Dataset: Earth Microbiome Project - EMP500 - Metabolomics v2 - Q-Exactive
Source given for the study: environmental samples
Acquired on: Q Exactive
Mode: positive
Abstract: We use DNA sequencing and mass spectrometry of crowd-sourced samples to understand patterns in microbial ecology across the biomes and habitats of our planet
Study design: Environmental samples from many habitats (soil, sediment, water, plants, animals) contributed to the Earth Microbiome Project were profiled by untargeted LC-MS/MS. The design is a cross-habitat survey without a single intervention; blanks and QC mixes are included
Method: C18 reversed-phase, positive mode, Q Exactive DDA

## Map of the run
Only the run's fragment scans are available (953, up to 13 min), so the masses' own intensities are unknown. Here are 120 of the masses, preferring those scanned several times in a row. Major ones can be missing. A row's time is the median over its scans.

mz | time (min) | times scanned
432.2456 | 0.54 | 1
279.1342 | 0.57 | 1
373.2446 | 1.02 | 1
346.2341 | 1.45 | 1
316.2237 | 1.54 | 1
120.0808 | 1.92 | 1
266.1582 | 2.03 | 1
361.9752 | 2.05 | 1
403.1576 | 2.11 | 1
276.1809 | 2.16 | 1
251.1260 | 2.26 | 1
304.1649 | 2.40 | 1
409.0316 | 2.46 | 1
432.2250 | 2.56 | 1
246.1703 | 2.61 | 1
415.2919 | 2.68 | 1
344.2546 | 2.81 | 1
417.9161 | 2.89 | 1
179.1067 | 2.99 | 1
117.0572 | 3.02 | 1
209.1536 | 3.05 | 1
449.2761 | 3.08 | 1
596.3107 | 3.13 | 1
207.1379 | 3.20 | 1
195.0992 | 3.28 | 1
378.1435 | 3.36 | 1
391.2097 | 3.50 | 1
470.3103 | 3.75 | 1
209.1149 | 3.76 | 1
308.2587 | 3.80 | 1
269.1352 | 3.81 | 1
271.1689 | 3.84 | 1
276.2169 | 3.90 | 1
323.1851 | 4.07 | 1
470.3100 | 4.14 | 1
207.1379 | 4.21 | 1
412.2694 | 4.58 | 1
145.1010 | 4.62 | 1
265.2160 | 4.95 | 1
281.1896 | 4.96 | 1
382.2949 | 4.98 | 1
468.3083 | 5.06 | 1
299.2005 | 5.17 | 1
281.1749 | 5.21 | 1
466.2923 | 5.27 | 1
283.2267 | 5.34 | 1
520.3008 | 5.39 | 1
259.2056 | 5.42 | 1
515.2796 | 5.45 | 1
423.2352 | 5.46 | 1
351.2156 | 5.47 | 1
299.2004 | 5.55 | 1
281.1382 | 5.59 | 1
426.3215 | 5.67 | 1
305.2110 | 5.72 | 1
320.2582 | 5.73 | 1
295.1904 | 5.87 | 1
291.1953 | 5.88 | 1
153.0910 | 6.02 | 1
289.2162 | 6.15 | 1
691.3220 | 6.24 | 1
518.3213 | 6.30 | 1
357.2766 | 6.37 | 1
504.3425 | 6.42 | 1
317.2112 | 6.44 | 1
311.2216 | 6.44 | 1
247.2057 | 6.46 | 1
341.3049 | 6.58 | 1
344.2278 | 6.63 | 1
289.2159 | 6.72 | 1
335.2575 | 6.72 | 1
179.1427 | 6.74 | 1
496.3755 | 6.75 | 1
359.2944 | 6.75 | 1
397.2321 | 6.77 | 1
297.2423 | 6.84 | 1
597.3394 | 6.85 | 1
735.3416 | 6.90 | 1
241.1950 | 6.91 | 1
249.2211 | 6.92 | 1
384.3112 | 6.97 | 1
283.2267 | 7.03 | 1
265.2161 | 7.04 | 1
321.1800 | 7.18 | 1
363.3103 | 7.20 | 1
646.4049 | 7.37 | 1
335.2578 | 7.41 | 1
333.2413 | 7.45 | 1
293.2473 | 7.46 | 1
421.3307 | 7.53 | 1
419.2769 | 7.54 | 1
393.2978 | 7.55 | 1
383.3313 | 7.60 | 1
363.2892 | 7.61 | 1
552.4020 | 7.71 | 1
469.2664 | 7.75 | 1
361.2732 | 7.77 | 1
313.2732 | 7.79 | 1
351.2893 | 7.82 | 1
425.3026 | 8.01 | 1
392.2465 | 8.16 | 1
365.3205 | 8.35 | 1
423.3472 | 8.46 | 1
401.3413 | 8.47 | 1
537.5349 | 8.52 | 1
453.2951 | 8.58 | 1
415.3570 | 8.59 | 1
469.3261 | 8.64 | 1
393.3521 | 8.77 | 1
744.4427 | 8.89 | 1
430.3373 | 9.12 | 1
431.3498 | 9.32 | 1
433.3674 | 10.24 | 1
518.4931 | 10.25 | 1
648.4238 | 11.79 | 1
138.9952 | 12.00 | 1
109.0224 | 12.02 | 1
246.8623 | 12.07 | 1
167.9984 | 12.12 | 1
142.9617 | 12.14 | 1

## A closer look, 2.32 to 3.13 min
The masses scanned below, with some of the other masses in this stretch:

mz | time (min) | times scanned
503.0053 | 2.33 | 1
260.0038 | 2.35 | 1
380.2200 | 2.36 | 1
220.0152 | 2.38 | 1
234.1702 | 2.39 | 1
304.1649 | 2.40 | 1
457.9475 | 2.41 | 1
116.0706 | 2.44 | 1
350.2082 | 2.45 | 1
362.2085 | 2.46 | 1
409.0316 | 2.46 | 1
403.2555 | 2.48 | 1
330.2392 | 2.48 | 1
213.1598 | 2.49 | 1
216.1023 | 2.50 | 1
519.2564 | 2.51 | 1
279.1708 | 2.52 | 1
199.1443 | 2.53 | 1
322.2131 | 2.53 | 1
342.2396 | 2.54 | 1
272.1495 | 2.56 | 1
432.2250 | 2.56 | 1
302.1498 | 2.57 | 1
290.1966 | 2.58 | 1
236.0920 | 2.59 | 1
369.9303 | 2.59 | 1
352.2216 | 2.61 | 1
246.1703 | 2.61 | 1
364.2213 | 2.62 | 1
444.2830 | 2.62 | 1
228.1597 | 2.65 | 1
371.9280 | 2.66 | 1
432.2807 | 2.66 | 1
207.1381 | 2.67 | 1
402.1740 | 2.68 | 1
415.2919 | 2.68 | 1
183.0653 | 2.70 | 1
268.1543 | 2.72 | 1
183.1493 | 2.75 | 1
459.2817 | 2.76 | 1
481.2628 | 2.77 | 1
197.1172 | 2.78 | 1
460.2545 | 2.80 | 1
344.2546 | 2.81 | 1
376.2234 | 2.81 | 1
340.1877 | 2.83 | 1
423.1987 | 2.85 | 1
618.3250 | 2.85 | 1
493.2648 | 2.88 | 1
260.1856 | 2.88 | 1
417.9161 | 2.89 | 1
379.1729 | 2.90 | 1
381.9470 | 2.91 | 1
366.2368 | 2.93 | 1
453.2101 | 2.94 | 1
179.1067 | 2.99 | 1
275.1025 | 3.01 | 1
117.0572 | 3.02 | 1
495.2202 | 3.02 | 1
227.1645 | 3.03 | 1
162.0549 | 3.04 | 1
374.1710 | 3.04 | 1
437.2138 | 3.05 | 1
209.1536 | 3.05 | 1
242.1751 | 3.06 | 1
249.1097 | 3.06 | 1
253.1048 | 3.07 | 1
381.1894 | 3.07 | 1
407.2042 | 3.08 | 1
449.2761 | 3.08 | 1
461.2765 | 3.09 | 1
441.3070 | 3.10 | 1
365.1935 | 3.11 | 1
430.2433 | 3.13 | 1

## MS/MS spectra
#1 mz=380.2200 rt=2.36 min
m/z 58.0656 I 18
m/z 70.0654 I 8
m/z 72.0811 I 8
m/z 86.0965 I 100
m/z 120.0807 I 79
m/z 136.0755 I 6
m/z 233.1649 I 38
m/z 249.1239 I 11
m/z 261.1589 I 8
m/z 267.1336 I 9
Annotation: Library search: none. No confident formula. Low-mass fragments fit 136.0755 C8H10NO+, 120.0807 C8H10N+, 86.0965 C5H12N+, 72.0811 C4H10N+, 70.0654 C4H8N+, 58.0656 C3H8N+. Commonly read as 120.0807 (phenylalanine immonium), 86.0965 (leucine or isoleucine immonium), though other structures fit.

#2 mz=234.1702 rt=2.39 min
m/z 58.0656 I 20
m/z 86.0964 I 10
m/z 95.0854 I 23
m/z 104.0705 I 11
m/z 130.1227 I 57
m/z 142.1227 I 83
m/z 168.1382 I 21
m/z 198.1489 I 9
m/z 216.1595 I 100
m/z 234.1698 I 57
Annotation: Ion C11H24NO4+, likely [M+H]+ of C11H23NO4; structure open. (p = 0.94).
Structure candidates for C11H23NO4 [M+H]+, most likely first:
0.19 CCCCCC(O)C1NC(CO)C(O)C1O
0.07 Sinbaglustat, CCCCCN1CC(O)C(O)C(O)C1CO
0.74 none of these
Annotated peaks:
58.0656 = C3H8N+
86.0964 = C5H12N+
95.0854 = C7H11+
104.0705 = C4H10NO2+
130.1227 = C7H16NO+
142.1227 = C8H16NO+ (C3H8O3 lost)
168.1382 = C10H18NO+
198.1489 = C11H20NO2+ (2 H2O lost)
216.1595 = C11H22NO3+ (H2O lost)
234.1698 = C11H24NO4+ precursor

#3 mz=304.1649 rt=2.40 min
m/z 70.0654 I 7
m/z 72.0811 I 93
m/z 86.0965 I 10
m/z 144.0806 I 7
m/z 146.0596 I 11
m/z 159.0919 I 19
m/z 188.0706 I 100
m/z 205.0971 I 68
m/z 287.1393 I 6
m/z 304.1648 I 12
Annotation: Level 2: Val-trp | C16H21N3O3 | [M+H]+ | CC(C)C(N)C(=O)NC(Cc1c[nH]c2ccccc12)C(=O)O.
Annotated peaks:
70.0654 = C4H8N+
72.0811 = C4H10N+ valine immonium
86.0965 = C5H12N+
144.0806 = C10H10N+
146.0596 = C9H8NO+
159.0919 = C10H11N2+ tryptophan immonium
188.0706 = C11H10NO2+ (*C(Cc1c[nH]c2ccccc12)C(=O)O)
205.0971 = C11H13N2O2+ (*NC(Cc1c[nH]c2ccccc12)C(=O)O)
287.1393 = C16H19N2O3+ (NH3 lost)
304.1648 = C16H22N3O3+ precursor

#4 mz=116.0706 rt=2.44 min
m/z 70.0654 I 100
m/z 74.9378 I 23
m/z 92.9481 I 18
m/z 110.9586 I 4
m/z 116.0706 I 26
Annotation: The ion is C5H10NO2+. (p = 0.99). Likely class: Carboxylic acids and derivatives. May be an in-source fragment.
Annotated peaks:
70.0654 = C4H8N+ (CH2O2 lost)
116.0706 = C5H10NO2+ precursor

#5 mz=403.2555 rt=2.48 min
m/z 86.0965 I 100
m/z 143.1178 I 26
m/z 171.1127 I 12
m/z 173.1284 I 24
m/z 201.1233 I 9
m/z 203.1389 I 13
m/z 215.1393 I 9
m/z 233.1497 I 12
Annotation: Ion C18H35N4O6+, likely [M+H]+ of C18H34N4O6; structure open. (p = 0.97). Likely class: Polypeptides.
Annotated peaks:
86.0965 = C5H12N+
143.1178 = C7H15N2O+
171.1127 = C8H15N2O2+
173.1284 = C8H17N2O2+
201.1233 = C9H17N2O3+
203.1389 = C9H19N2O3+
215.1393 = C10H19N2O3+
233.1497 = C10H21N2O4+

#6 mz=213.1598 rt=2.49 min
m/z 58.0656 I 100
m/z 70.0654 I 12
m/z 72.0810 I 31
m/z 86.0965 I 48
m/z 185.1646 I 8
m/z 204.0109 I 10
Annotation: The ion is C11H21N2O2+. (p = 0.98).
Annotated peaks:
58.0656 = C3H8N+
70.0654 = C4H8N+
72.0810 = C4H10N+
86.0965 = C5H12N+
185.1646 = C10H21N2O+ (CO lost)

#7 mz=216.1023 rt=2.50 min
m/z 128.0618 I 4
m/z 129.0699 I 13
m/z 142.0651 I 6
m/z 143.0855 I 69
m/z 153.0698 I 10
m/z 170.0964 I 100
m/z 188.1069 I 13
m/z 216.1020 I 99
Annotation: Ion C13H14NO2+, likely [M+H]+ of C13H13NO2; structure open. (p = 0.86).
Annotated peaks:
129.0699 = C10H9+ (C3H5NO2 lost)
142.0651 = C10H8N+ (C3H6O2 lost)
143.0855 = C11H11+ (C2H3NO2 lost)
153.0698 = C12H9+ (CH5NO2 lost)
170.0964 = C12H12N+ (CH2O2 lost)
188.1069 = C12H14NO+ (CO lost)
216.1020 = C13H14NO2+ precursor

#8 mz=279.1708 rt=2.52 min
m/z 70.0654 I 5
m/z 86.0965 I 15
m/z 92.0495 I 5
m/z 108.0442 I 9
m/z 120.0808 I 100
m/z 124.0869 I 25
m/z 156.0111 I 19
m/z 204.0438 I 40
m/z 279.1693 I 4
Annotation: Ion C15H23N2O3+, likely [M+H]+ of C15H22N2O3; structure open. (p = 0.98).
Structure candidates for C15H22N2O3 [M+H]+, most likely first:
0.06 H-Phe-Leu-OH, CC(C)CC(NC(=O)C(N)Cc1ccccc1)C(=O)O
0.04 Phenylalanylisoleucine, CCC(C)C(NC(=O)C(N)Cc1ccccc1)C(=O)O
0.90 none of these
Annotated peaks:
70.0654 = C4H8N+
86.0965 = C5H12N+
92.0495 = C6H6N+
108.0442 = C6H6NO+
120.0808 = C8H10N+
279.1693 = C15H23N2O3+ precursor

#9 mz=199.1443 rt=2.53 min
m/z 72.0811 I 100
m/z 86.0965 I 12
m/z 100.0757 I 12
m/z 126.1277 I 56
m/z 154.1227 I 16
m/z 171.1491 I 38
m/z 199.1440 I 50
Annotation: The ion is C10H19N2O2+. (p = 1.00). Likely class: Carboxylic acids and derivatives.
Annotated peaks:
72.0811 = C4H10N+
86.0965 = C5H12N+
100.0757 = C5H10NO+ (C5H9NO lost)
126.1277 = C8H16N+ (C2H3NO2 lost)
154.1227 = C9H16NO+ (CH3NO lost)
171.1491 = C9H19N2O+ (CO lost)
199.1440 = C10H19N2O2+ precursor

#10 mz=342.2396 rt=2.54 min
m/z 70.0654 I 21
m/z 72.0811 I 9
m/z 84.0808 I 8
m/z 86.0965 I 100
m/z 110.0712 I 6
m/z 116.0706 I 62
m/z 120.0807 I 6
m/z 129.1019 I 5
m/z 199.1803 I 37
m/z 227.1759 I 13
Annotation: [M+H]+ of C17H31N3O4; a weak lead is Ile-Ile-Pro, CCC(C)C(N)C(=O)NC(C(=O)N1CCCC1C(=O)O)C(C)CC or something close to it. (p = 0.52). Likely class: Carboxylic acids and derivatives.
Structure candidates for C17H31N3O4 [M+H]+, most likely first:
0.25 Ile-Ile-Pro, CCC(C)C(N)C(=O)NC(C(=O)N1CCCC1C(=O)O)C(C)CC
0.08 Ile-Leu-Pro, CCC(C)C(N)C(=O)NC(CC(C)C)C(=O)N1CCCC1C(=O)O
0.05 Leu-Ile-Pro, CCC(C)C(NC(=O)C(N)CC(C)C)C(=O)N1CCCC1C(=O)O
0.05 Leu-Leu-Pro, CC(C)CC(N)C(=O)NC(CC(C)C)C(=O)N1CCCC1C(=O)O
0.57 none of these
Annotated peaks:
70.0654 = C4H8N+
72.0811 = C4H10N+
84.0808 = C5H10N+
86.0965 = C5H12N+
110.0712 = C5H8N3+
116.0706 = C5H10NO2+
120.0807 = C8H10N+
129.1019 = C6H13N2O+
199.1803 = C11H23N2O+
227.1759 = C12H23N2O2+

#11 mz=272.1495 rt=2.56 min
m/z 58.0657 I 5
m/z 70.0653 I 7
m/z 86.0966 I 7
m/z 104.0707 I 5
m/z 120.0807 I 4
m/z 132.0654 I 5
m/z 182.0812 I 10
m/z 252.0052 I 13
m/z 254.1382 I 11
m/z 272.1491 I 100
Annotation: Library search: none. No confident formula. Mass differences fit H2O to 254.1382. Low-mass fragments fit 132.0654 C5H10NO3+, 120.0807 C8H10N+, 104.0707 C4H10NO2+, 86.0966 C5H12N+, 70.0653 C4H8N+. Commonly read as 120.0807 (phenylalanine immonium), 86.0966 (leucine or isoleucine immonium), 70.0653 (proline immonium), though other structures fit.

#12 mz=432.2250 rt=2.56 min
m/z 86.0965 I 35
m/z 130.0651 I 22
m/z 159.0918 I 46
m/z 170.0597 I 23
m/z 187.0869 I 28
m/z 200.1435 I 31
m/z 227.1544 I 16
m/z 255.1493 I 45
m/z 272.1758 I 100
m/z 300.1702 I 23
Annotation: Ion C21H30N5O5+, likely [M+H]+ of C21H29N5O5; structure open. (p = 0.99).
Annotated peaks:
86.0965 = C5H12N+
130.0651 = C9H8N+
159.0918 = C10H11N2+
170.0597 = C11H8NO+
187.0869 = C11H11N2O+
200.1435 = C14H18N+
227.1544 = C15H19N2+
255.1493 = C16H19N2O+
272.1758 = C16H22N3O+
300.1702 = C17H22N3O2+

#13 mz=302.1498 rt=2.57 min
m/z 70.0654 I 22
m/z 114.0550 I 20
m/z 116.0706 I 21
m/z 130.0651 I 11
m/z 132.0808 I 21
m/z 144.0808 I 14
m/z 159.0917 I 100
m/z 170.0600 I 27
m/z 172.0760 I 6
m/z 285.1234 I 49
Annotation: [M+H]+ of C16H19N3O3. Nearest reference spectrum trp-pro, NC(Cc1c[nH]c2ccccc12)C(=O)N1CCCC1C(=O)O; the fit is partial, so an isomer is as likely.
Annotated peaks:
132.0808 = C9H10N+
144.0808 = C10H10N+
159.0917 = C10H11N2+
170.0600 = C11H8NO+
285.1234 = C16H17N2O3+ (NH3 lost)

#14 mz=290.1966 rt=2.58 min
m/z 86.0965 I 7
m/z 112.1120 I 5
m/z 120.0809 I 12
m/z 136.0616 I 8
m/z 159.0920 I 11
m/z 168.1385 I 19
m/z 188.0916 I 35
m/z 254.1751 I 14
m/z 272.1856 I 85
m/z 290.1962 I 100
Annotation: Ion C14H28NO5+, likely [M+H]+ of C14H27NO5; structure open. (p = 0.74).
Annotated peaks:
86.0965 = C5H12N+
112.1120 = C7H14N+
120.0809 = C8H10N+
168.1385 = C10H18NO+
188.0916 = C8H14NO4+
254.1751 = C14H24NO3+ (2 H2O lost)
272.1856 = C14H26NO4+ (H2O lost)
290.1962 = C14H28NO5+ precursor

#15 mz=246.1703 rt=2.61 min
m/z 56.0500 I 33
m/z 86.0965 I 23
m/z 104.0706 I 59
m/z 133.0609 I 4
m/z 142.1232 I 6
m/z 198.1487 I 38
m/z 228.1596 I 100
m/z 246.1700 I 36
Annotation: Ion formula probably C12H24NO4+. (p = 0.85).
Annotated peaks:
56.0500 = C3H6N+
86.0965 = C5H12N+
104.0706 = C4H10NO2+
142.1232 = C8H16NO+
198.1487 = C11H20NO2+ (CH4O2 lost)
228.1596 = C12H22NO3+ (H2O lost)
246.1700 = C12H24NO4+ precursor

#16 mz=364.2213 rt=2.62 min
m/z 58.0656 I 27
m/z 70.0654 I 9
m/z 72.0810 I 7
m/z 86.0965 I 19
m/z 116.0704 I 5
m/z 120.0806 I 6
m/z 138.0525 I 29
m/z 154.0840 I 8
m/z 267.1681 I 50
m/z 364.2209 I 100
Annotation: Elutes with scan 10, and the two masses fit one molecule, C17H31N3O4, as [M+H]+ there and [M+Na]+ here. The ion is then C17H31N3NaO4+.
Structure candidates for C17H31N3O4 [M+Na]+, most likely first:
0.06 Ile-Leu-Pro, CCC(C)C(N)C(=O)NC(CC(C)C)C(=O)N1CCCC1C(=O)O
0.05 Ile-Ile-Pro, CCC(C)C(N)C(=O)NC(C(=O)N1CCCC1C(=O)O)C(C)CC
0.89 none of these
Annotated peaks:
58.0656 = C3H8N+
70.0654 = C4H8N+
72.0810 = C4H10N+
86.0965 = C5H12N+
116.0704 = C5H10NO2+
120.0806 = C8H10N+
138.0525 = C5H9NNaO2+
154.0840 = C6H13NNaO2+
267.1681 = C12H24N2NaO3+ (C5H7NO lost)
364.2209 = C17H31N3NaO4+ precursor

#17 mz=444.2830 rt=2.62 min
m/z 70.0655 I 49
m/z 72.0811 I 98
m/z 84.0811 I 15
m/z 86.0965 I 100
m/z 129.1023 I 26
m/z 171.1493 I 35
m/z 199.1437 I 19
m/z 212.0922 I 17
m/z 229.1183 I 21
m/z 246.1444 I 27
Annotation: Ion C20H38N5O6+, likely [M+H]+ of C20H37N5O6; structure open. (p = 0.89).
Structure candidates for C20H37N5O6 [M+H]+, most likely first:
0.17 CC(NC(=O)C(NC(=O)C(N)C(C)C)C(C)C)C(=O)NCC(=O)NC(C(=O)O)C(C)C (in silico)
0.83 none of these
Annotated peaks:
70.0655 = C4H8N+
72.0811 = C4H10N+
84.0811 = C5H10N+
86.0965 = C5H12N+
129.1023 = C6H13N2O+
171.1493 = C9H19N2O+
199.1437 = C10H19N2O2+
229.1183 = C10H17N2O4+
246.1444 = C10H20N3O4+

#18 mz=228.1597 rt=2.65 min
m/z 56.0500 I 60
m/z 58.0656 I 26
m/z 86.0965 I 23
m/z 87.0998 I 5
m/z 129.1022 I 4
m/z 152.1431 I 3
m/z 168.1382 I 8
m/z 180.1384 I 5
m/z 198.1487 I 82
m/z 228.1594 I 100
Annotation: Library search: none. No confident formula. Mass differences fit CH2O to 198.1487. Low-mass fragments fit 168.1382 C10H18NO+, 86.0965 C5H12N+, 58.0656 C3H8N+. Commonly read as 86.0965 (leucine or isoleucine immonium), though other structures fit.

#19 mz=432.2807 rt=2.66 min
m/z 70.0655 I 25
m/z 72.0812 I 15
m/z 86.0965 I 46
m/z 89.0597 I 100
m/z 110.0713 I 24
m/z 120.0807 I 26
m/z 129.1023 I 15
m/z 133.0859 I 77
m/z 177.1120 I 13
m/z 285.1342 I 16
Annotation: The ion is C18H42NO10+. (p = 1.00).
Annotated peaks:
89.0597 = C4H9O2+
133.0859 = C6H13O3+
177.1120 = C8H17O4+

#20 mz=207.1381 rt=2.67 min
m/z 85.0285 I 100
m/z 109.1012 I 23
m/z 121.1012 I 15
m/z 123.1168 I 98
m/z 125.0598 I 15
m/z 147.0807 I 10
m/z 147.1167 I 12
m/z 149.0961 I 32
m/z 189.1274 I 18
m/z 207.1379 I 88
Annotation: The ion is C13H19O2+. (p = 0.99).
Annotated peaks:
85.0285 = C4H5O2+
109.1012 = C8H13+ (C5H6O2 lost)
121.1012 = C9H13+ (C4H6O2 lost)
123.1168 = C9H15+ (C4H4O2 lost)
125.0598 = C7H9O2+ (C6H10 lost)
147.0807 = C10H11O+ (C3H8O lost)
147.1167 = C11H15+ (C2H4O2 lost)
149.0961 = C10H13O+ (C3H6O lost)
189.1274 = C13H17O+ (H2O lost)
207.1379 = C13H19O2+ precursor

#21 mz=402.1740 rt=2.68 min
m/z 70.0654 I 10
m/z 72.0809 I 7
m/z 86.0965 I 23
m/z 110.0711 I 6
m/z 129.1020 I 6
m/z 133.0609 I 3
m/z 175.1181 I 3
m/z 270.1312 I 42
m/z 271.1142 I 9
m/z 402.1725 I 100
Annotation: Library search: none. No confident formula. Mass differences fit C5H8O4 to 270.1312. Low-mass fragments fit 129.1020 C6H13N2O+, 110.0711 C5H8N3+, 86.0965 C5H12N+, 72.0809 C4H10N+, 70.0654 C4H8N+. Commonly read as 86.0965 (leucine or isoleucine immonium), 70.0654 (proline immonium), though other structures fit.

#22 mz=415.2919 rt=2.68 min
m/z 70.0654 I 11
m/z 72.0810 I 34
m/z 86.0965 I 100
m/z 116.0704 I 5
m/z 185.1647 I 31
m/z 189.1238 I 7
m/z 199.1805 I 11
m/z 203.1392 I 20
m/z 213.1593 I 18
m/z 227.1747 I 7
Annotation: Ion C20H39N4O5+, likely [M+H]+ of C20H38N4O5; structure open. (p = 0.95).
Annotated peaks:
70.0654 = C4H8N+
72.0810 = C4H10N+
86.0965 = C5H12N+
116.0704 = C5H10NO2+
185.1647 = C10H21N2O+
189.1238 = C8H17N2O3+
199.1805 = C11H23N2O+
203.1392 = C9H19N2O3+
213.1593 = C11H21N2O2+
227.1747 = C12H23N2O2+

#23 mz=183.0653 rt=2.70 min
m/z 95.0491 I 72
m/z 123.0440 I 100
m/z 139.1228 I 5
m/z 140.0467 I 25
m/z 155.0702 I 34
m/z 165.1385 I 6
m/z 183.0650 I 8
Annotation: Syringaldehyde, C9H10O4, [M+H]+, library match (level 2). SMILES COc1cc(C=O)cc(OC)c1O.
Annotated peaks:
95.0491 = C6H7O+ (C3H4O3 lost)
123.0440 = C7H7O2+ (C2H4O2 lost)
140.0467 = C7H8O3+•
155.0702 = C8H11O3+ (CO lost)
183.0650 = C9H11O4+ precursor

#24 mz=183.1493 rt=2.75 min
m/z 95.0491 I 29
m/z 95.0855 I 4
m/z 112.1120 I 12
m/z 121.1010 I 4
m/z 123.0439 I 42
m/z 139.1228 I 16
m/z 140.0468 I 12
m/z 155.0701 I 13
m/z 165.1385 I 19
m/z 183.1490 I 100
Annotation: Ion formula probably C10H19N2O+. A better scan would help confirm this. (p = 0.86).
Annotated peaks:
95.0491 = C6H7O+ (C4H12N2 lost)
95.0855 = C7H11+ (C3H8N2O lost)
112.1120 = C7H14N+ (C3H5NO lost)
121.1010 = C9H13+ (CH6N2O lost)
139.1228 = C8H15N2+ (C2H4O lost)
165.1385 = C10H17N2+ (H2O lost)
183.1490 = C10H19N2O+ precursor

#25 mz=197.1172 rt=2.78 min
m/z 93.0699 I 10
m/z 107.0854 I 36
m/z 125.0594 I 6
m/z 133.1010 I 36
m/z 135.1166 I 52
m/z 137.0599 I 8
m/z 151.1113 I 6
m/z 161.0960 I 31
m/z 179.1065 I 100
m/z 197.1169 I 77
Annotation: Loliolide, C11H16O3, [M+H]+, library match (level 2). SMILES CC1(C)CC(O)CC2(C)OC(=O)C=C12.
Annotated peaks:
93.0699 = C7H9+
107.0854 = C8H11+ (C3H6O3 lost)
133.1010 = C10H13+ (CH2O2 + H2O lost)
135.1166 = C10H15+ (CH2O3 lost)
137.0599 = C8H9O2+ (C3H8O lost)
151.1113 = C10H15O+ (CH2O2 lost)
161.0960 = C11H13O+ (2 H2O lost)
179.1065 = C11H15O2+ (H2O lost)
197.1169 = C11H17O3+ precursor

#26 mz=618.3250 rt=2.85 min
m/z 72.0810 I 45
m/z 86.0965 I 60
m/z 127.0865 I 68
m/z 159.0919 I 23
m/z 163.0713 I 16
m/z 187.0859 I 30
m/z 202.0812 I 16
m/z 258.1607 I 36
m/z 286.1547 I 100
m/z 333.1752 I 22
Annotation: Ion C29H44N7O8+, likely [M+H]+ of C29H43N7O8; structure open. (p = 0.98).
Annotated peaks:
72.0810 = C4H10N+
86.0965 = C5H12N+
127.0865 = C6H11N2O+
159.0919 = C10H11N2+
163.0713 = C5H11N2O4+
187.0859 = C11H11N2O+
258.1607 = C15H20N3O+
286.1547 = C16H20N3O2+
333.1752 = C11H23N7O5+•

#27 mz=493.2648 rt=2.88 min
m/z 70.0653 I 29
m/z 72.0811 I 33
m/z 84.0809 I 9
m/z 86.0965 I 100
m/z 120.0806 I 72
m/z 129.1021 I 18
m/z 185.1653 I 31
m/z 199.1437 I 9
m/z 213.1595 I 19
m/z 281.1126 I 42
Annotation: Ion C24H37N4O7+, likely [M+H]+ of C24H36N4O7; structure open. (p = 0.99). Likely class: Polypeptides.
Structure candidates for C24H36N4O7 [M+H]+, most likely first:
0.15 CC(C)CC(NC(=O)C(N)C(C)C)C(=O)NC(CC(=O)O)C(=O)NC(Cc1ccccc1)C(=O)O (in silico)
0.85 none of these
Annotated peaks:
70.0653 = C4H8N+
72.0811 = C4H10N+
84.0809 = C5H10N+
86.0965 = C5H12N+
120.0806 = C8H10N+
129.1021 = C6H13N2O+
185.1653 = C10H21N2O+
199.1437 = C10H19N2O2+
213.1595 = C11H21N2O2+
281.1126 = C13H17N2O5+

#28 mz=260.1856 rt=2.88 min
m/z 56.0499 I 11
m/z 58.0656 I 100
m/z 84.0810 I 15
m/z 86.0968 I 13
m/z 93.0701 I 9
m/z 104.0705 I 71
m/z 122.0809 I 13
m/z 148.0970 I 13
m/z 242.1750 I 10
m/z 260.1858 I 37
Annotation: The ion is C13H26NO4+. (p = 1.00).
Annotated peaks:
56.0499 = C3H6N+
58.0656 = C3H8N+
84.0810 = C5H10N+
86.0968 = C5H12N+
93.0701 = C7H9+
104.0705 = C4H10NO2+
122.0809 = C4H12NO3+
148.0970 = C6H14NO3+
242.1750 = C13H24NO3+ (H2O lost)
260.1858 = C13H26NO4+ precursor

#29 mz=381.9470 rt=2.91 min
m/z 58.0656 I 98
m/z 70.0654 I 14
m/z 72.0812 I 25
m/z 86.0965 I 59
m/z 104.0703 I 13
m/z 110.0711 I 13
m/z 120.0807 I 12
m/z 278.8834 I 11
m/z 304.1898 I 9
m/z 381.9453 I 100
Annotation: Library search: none. No confident formula. Low-mass fragments fit 120.0807 C8H10N+, 110.0711 C5H8N3+, 104.0703 C4H10NO2+, 86.0965 C5H12N+, 72.0812 C4H10N+, 70.0654 C4H8N+, 58.0656 C3H8N+. Commonly read as 86.0965 (leucine or isoleucine immonium), though other structures fit.

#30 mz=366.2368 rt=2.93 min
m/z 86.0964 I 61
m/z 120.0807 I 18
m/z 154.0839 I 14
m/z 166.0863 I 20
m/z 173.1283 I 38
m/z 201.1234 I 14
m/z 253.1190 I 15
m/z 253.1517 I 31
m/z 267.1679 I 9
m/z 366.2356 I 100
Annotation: Ion C17H33N3NaO4+, likely [M+Na]+ of C17H33N3O4; structure open. (p = 0.96).
Annotated peaks:
86.0964 = C5H12N+
120.0807 = C8H10N+
154.0839 = C6H13NNaO2+
166.0863 = C9H12NO2+
173.1283 = C8H17N2O2+
201.1234 = C9H17N2O3+
253.1517 = C11H22N2NaO3+
267.1679 = C12H24N2NaO3+ (C5H9NO lost)
366.2356 = C17H33N3NaO4+ precursor

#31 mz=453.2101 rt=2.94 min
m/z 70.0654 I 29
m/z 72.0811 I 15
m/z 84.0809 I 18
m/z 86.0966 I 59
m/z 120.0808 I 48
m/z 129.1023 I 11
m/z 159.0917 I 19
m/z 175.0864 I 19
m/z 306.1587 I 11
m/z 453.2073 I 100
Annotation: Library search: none. No confident formula. Low-mass fragments fit 159.0917 C10H11N2+, 129.1023 C6H13N2O+, 120.0808 C8H10N+, 86.0966 C5H12N+, 84.0809 C5H10N+, 72.0811 C4H10N+, 70.0654 C4H8N+. Commonly read as 159.0917 (tryptophan immonium), 120.0808 (phenylalanine immonium), 86.0966 (leucine or isoleucine immonium), though other structures fit.

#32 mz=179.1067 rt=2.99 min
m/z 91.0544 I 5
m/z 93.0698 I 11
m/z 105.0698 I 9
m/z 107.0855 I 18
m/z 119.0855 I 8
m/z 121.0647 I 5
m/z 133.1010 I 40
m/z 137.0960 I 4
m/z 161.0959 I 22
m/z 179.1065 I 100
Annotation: Ion C11H15O2+, likely [M+H]+ of C11H14O2; structure open. (p = 0.77).
Structure candidates, most likely first:
0.19 Loliolide, CC1(C)CC(O)CC2(C)OC(=O)C=C12 as [M+H-H2O]+
0.04 4a,7-dimethyl-6,8a-dihydro-5H-chromen-2-one, CC1=CC2OC(=O)C=CC2(C)CC1 as [M+H]+
0.77 none of these
Annotated peaks:
91.0544 = C7H7+ (C4H8O2 lost)
93.0698 = C7H9+ (C4H6O2 lost)
105.0698 = C8H9+ (C3H6O2 lost)
107.0855 = C8H11+ (C3H4O2 lost)
119.0855 = C9H11+ (C2H4O2 lost)
121.0647 = C8H9O+ (C3H6O lost)
133.1010 = C10H13+ (CH2O2 lost)
137.0960 = C9H13O+ (C2H2O lost)
161.0959 = C11H13O+ (H2O lost)
179.1065 = C11H15O2+ precursor

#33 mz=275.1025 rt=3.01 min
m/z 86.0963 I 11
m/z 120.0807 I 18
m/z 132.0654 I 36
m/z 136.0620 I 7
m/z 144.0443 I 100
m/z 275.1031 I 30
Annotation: Ion formula probably C14H15N2O4+. (p = 0.55).
Annotated peaks:
120.0807 = C8H10N+
132.0654 = C5H10NO3+
144.0443 = C9H6NO+
275.1031 = C14H15N2O4+ precursor

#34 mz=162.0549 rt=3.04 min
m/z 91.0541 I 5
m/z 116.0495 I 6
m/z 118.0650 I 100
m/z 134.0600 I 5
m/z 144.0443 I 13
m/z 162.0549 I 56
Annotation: Neutral formula C9H7NO2 ([M+H]+); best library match Indole-3-carboxylic acid, SMILES O=C(O)c1c[nH]c2ccccc12.
Annotated peaks:
91.0541 = C7H7+ (C2HNO2 lost)
116.0495 = C8H6N+ (CH2O2 lost)
118.0650 = C8H8N+ (CO2 lost)
134.0600 = C8H8NO+ (CO lost)
144.0443 = C9H6NO+ (H2O lost)
162.0549 = C9H8NO2+ precursor

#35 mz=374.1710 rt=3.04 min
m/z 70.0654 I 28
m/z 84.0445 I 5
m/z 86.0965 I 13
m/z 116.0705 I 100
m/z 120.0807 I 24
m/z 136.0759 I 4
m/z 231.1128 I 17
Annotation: [M+H]+ of C19H23N3O5; a weak lead is O=C1CCC(C(=O)NC(Cc2ccccc2)C(=O)N2CCCC2C(=O)O)N1 or something close to it. (p = 0.61).
Annotated peaks:
70.0654 = C4H8N+
84.0445 = C4H6NO+
86.0965 = C5H12N+
116.0705 = C5H10NO2+
120.0807 = C8H10N+
136.0759 = C8H10NO+
231.1128 = C13H15N2O2+

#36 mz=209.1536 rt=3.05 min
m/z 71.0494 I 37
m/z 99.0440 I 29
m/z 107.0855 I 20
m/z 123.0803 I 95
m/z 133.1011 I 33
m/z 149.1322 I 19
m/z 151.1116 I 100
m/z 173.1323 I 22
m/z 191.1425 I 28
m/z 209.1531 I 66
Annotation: The ion is C13H21O2+. (p = 1.00).
Annotated peaks:
71.0494 = C4H7O+
99.0440 = C5H7O2+
107.0855 = C8H11+
123.0803 = C8H11O+ (C5H10O lost)
133.1011 = C10H13+ (C3H8O2 lost)
149.1322 = C11H17+ (C2H4O2 lost)
151.1116 = C10H15O+ (C3H6O lost)
173.1323 = C13H17+ (2 H2O lost)
191.1425 = C13H19O+ (H2O lost)
209.1531 = C13H21O2+ precursor

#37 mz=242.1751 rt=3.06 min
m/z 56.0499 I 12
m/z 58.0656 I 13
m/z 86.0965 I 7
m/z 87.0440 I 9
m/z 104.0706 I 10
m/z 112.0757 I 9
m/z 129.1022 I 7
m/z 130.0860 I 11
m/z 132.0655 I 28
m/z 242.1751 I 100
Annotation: Ion formula probably C13H24NO3+. A better scan would help confirm this. (p = 0.88).
Annotated peaks:
56.0499 = C3H6N+
58.0656 = C3H8N+
86.0965 = C5H12N+
87.0440 = C4H7O2+
104.0706 = C4H10NO2+
112.0757 = C6H10NO+
130.0860 = C6H12NO2+
132.0655 = C5H10NO3+
242.1751 = C13H24NO3+ precursor

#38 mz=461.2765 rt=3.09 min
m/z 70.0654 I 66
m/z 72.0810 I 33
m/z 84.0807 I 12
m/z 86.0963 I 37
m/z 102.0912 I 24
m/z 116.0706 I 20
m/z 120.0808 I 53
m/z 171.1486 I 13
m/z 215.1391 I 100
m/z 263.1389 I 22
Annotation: Ion C24H37N4O5+, likely [M+H]+ of C24H36N4O5; structure open. A better scan would help confirm this. (p = 0.88).
Structure candidates for C24H36N4O5 [M+H]+, most likely first:
0.11 CC(C)C(NC(=O)C(N)Cc1ccccc1)C(=O)NC(C(=O)N1CCCC1C(=O)O)C(C)C (in silico)
0.03 CC(C)C(N)C(=O)NC(Cc1ccccc1)C(=O)NC(C(=O)N1CCCC1C(=O)O)C(C)C (in silico)
0.86 none of these
Annotated peaks:
70.0654 = C4H8N+
72.0810 = C4H10N+
84.0807 = C5H10N+
86.0963 = C5H12N+
102.0912 = C5H12NO+
116.0706 = C5H10NO2+
120.0808 = C8H10N+
171.1486 = C9H19N2O+
215.1391 = C10H19N2O3+
263.1389 = C14H19N2O3+

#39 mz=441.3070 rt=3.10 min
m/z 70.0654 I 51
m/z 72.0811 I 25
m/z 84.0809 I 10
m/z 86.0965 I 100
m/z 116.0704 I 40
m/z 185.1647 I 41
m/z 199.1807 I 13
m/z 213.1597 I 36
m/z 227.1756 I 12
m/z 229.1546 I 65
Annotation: Ion C22H41N4O5+, likely [M+H]+ of C22H40N4O5; structure open. (p = 0.98).
Annotated peaks:
70.0654 = C4H8N+
72.0811 = C4H10N+
84.0809 = C5H10N+
86.0965 = C5H12N+
116.0704 = C5H10NO2+
185.1647 = C10H21N2O+
199.1807 = C11H23N2O+
213.1597 = C11H21N2O2+
227.1756 = C12H23N2O2+
229.1546 = C11H21N2O3+

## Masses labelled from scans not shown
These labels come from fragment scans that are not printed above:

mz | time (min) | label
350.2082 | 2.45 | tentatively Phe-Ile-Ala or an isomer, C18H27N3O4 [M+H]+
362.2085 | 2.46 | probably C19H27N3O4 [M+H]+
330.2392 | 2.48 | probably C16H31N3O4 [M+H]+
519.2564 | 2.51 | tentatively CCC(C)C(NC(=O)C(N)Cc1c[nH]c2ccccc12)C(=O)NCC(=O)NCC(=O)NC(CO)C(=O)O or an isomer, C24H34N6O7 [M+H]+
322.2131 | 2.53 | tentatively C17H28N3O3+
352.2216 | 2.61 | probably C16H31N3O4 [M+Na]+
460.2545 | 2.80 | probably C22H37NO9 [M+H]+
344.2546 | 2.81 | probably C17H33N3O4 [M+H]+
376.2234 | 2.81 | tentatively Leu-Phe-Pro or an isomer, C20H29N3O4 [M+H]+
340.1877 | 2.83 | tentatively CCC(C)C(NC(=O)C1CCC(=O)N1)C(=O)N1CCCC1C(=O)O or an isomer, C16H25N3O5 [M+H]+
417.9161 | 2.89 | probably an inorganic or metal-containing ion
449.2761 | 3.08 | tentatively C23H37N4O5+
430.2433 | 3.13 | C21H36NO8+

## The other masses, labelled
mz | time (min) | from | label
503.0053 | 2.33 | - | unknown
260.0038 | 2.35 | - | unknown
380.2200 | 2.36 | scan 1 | unknown
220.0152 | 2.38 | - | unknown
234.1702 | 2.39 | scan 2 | probably C11H23NO4 [M+H]+
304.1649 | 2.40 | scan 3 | putatively Val-trp, C16H21N3O3 [M+H]+
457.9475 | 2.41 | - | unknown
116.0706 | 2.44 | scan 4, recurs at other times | C5H10NO2+ (perhaps background, or a peak's tail)
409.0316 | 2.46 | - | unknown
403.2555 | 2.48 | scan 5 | probably C18H34N4O6 [M+H]+
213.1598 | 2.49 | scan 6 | C11H21N2O2+
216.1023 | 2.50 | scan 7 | probably C13H13NO2 [M+H]+
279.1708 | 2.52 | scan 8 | probably C15H22N2O3 [M+H]+
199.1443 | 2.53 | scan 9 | C10H19N2O2+
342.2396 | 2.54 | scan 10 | tentatively Ile-Ile-Pro or an isomer, C17H31N3O4 [M+H]+
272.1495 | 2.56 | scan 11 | unknown
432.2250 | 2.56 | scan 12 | probably C21H29N5O5 [M+H]+
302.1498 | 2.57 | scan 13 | tentatively trp-pro or an isomer, C16H19N3O3 [M+H]+
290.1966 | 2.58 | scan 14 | probably C14H27NO5 [M+H]+
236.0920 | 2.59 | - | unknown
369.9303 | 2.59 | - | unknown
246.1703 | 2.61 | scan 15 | tentatively C12H24NO4+
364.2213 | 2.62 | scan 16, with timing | probably [M+Na]+ of the molecule that gives 342.2396 (tentatively Ile-Ile-Pro or an isomer)
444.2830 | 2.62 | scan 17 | probably C20H37N5O6 [M+H]+
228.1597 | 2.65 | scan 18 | unknown
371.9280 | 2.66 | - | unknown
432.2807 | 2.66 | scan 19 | C18H42NO10+
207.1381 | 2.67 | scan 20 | C13H19O2+
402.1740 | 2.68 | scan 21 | unknown
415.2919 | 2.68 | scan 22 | probably C20H38N4O5 [M+H]+
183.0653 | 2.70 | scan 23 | putatively Syringaldehyde, C9H10O4 [M+H]+
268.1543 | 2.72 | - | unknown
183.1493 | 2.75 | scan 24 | tentatively C10H19N2O+
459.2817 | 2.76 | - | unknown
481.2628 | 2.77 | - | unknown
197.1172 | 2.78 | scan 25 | putatively Loliolide, C11H16O3 [M+H]+
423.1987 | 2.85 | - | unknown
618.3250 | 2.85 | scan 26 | probably C29H43N7O8 [M+H]+
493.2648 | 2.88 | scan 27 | probably C24H36N4O7 [M+H]+
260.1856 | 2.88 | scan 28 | C13H26NO4+
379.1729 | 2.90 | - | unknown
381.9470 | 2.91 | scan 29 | unknown
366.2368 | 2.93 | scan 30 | probably C17H33N3O4 [M+Na]+
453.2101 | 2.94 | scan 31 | unknown
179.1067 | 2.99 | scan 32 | probably C11H14O2 [M+H]+
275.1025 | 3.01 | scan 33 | tentatively C14H15N2O4+
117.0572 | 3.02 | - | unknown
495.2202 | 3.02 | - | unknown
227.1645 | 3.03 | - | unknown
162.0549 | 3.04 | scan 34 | putatively Indole-3-carboxylic acid, C9H7NO2 [M+H]+
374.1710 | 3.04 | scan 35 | tentatively O=C1CCC(C(=O)NC(Cc2ccccc2)C(=O)N2CCCC2C(=O)O)N1 or an isomer, C19H23N3O5 [M+H]+
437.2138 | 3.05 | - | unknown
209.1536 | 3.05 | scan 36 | C13H21O2+
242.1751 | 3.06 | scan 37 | tentatively C13H24NO3+
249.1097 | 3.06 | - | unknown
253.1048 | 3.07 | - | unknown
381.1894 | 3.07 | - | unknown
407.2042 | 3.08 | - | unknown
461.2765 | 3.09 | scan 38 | probably C24H36N4O5 [M+H]+
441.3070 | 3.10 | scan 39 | probably C22H40N4O5 [M+H]+
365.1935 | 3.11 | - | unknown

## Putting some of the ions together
- At 2.54 min, 2 masses probably come from one molecule, tentatively Ile-Ile-Pro or an isomer (C17H31N3O4): 342.2396 [M+H]+ and 364.2213 [M+Na]+.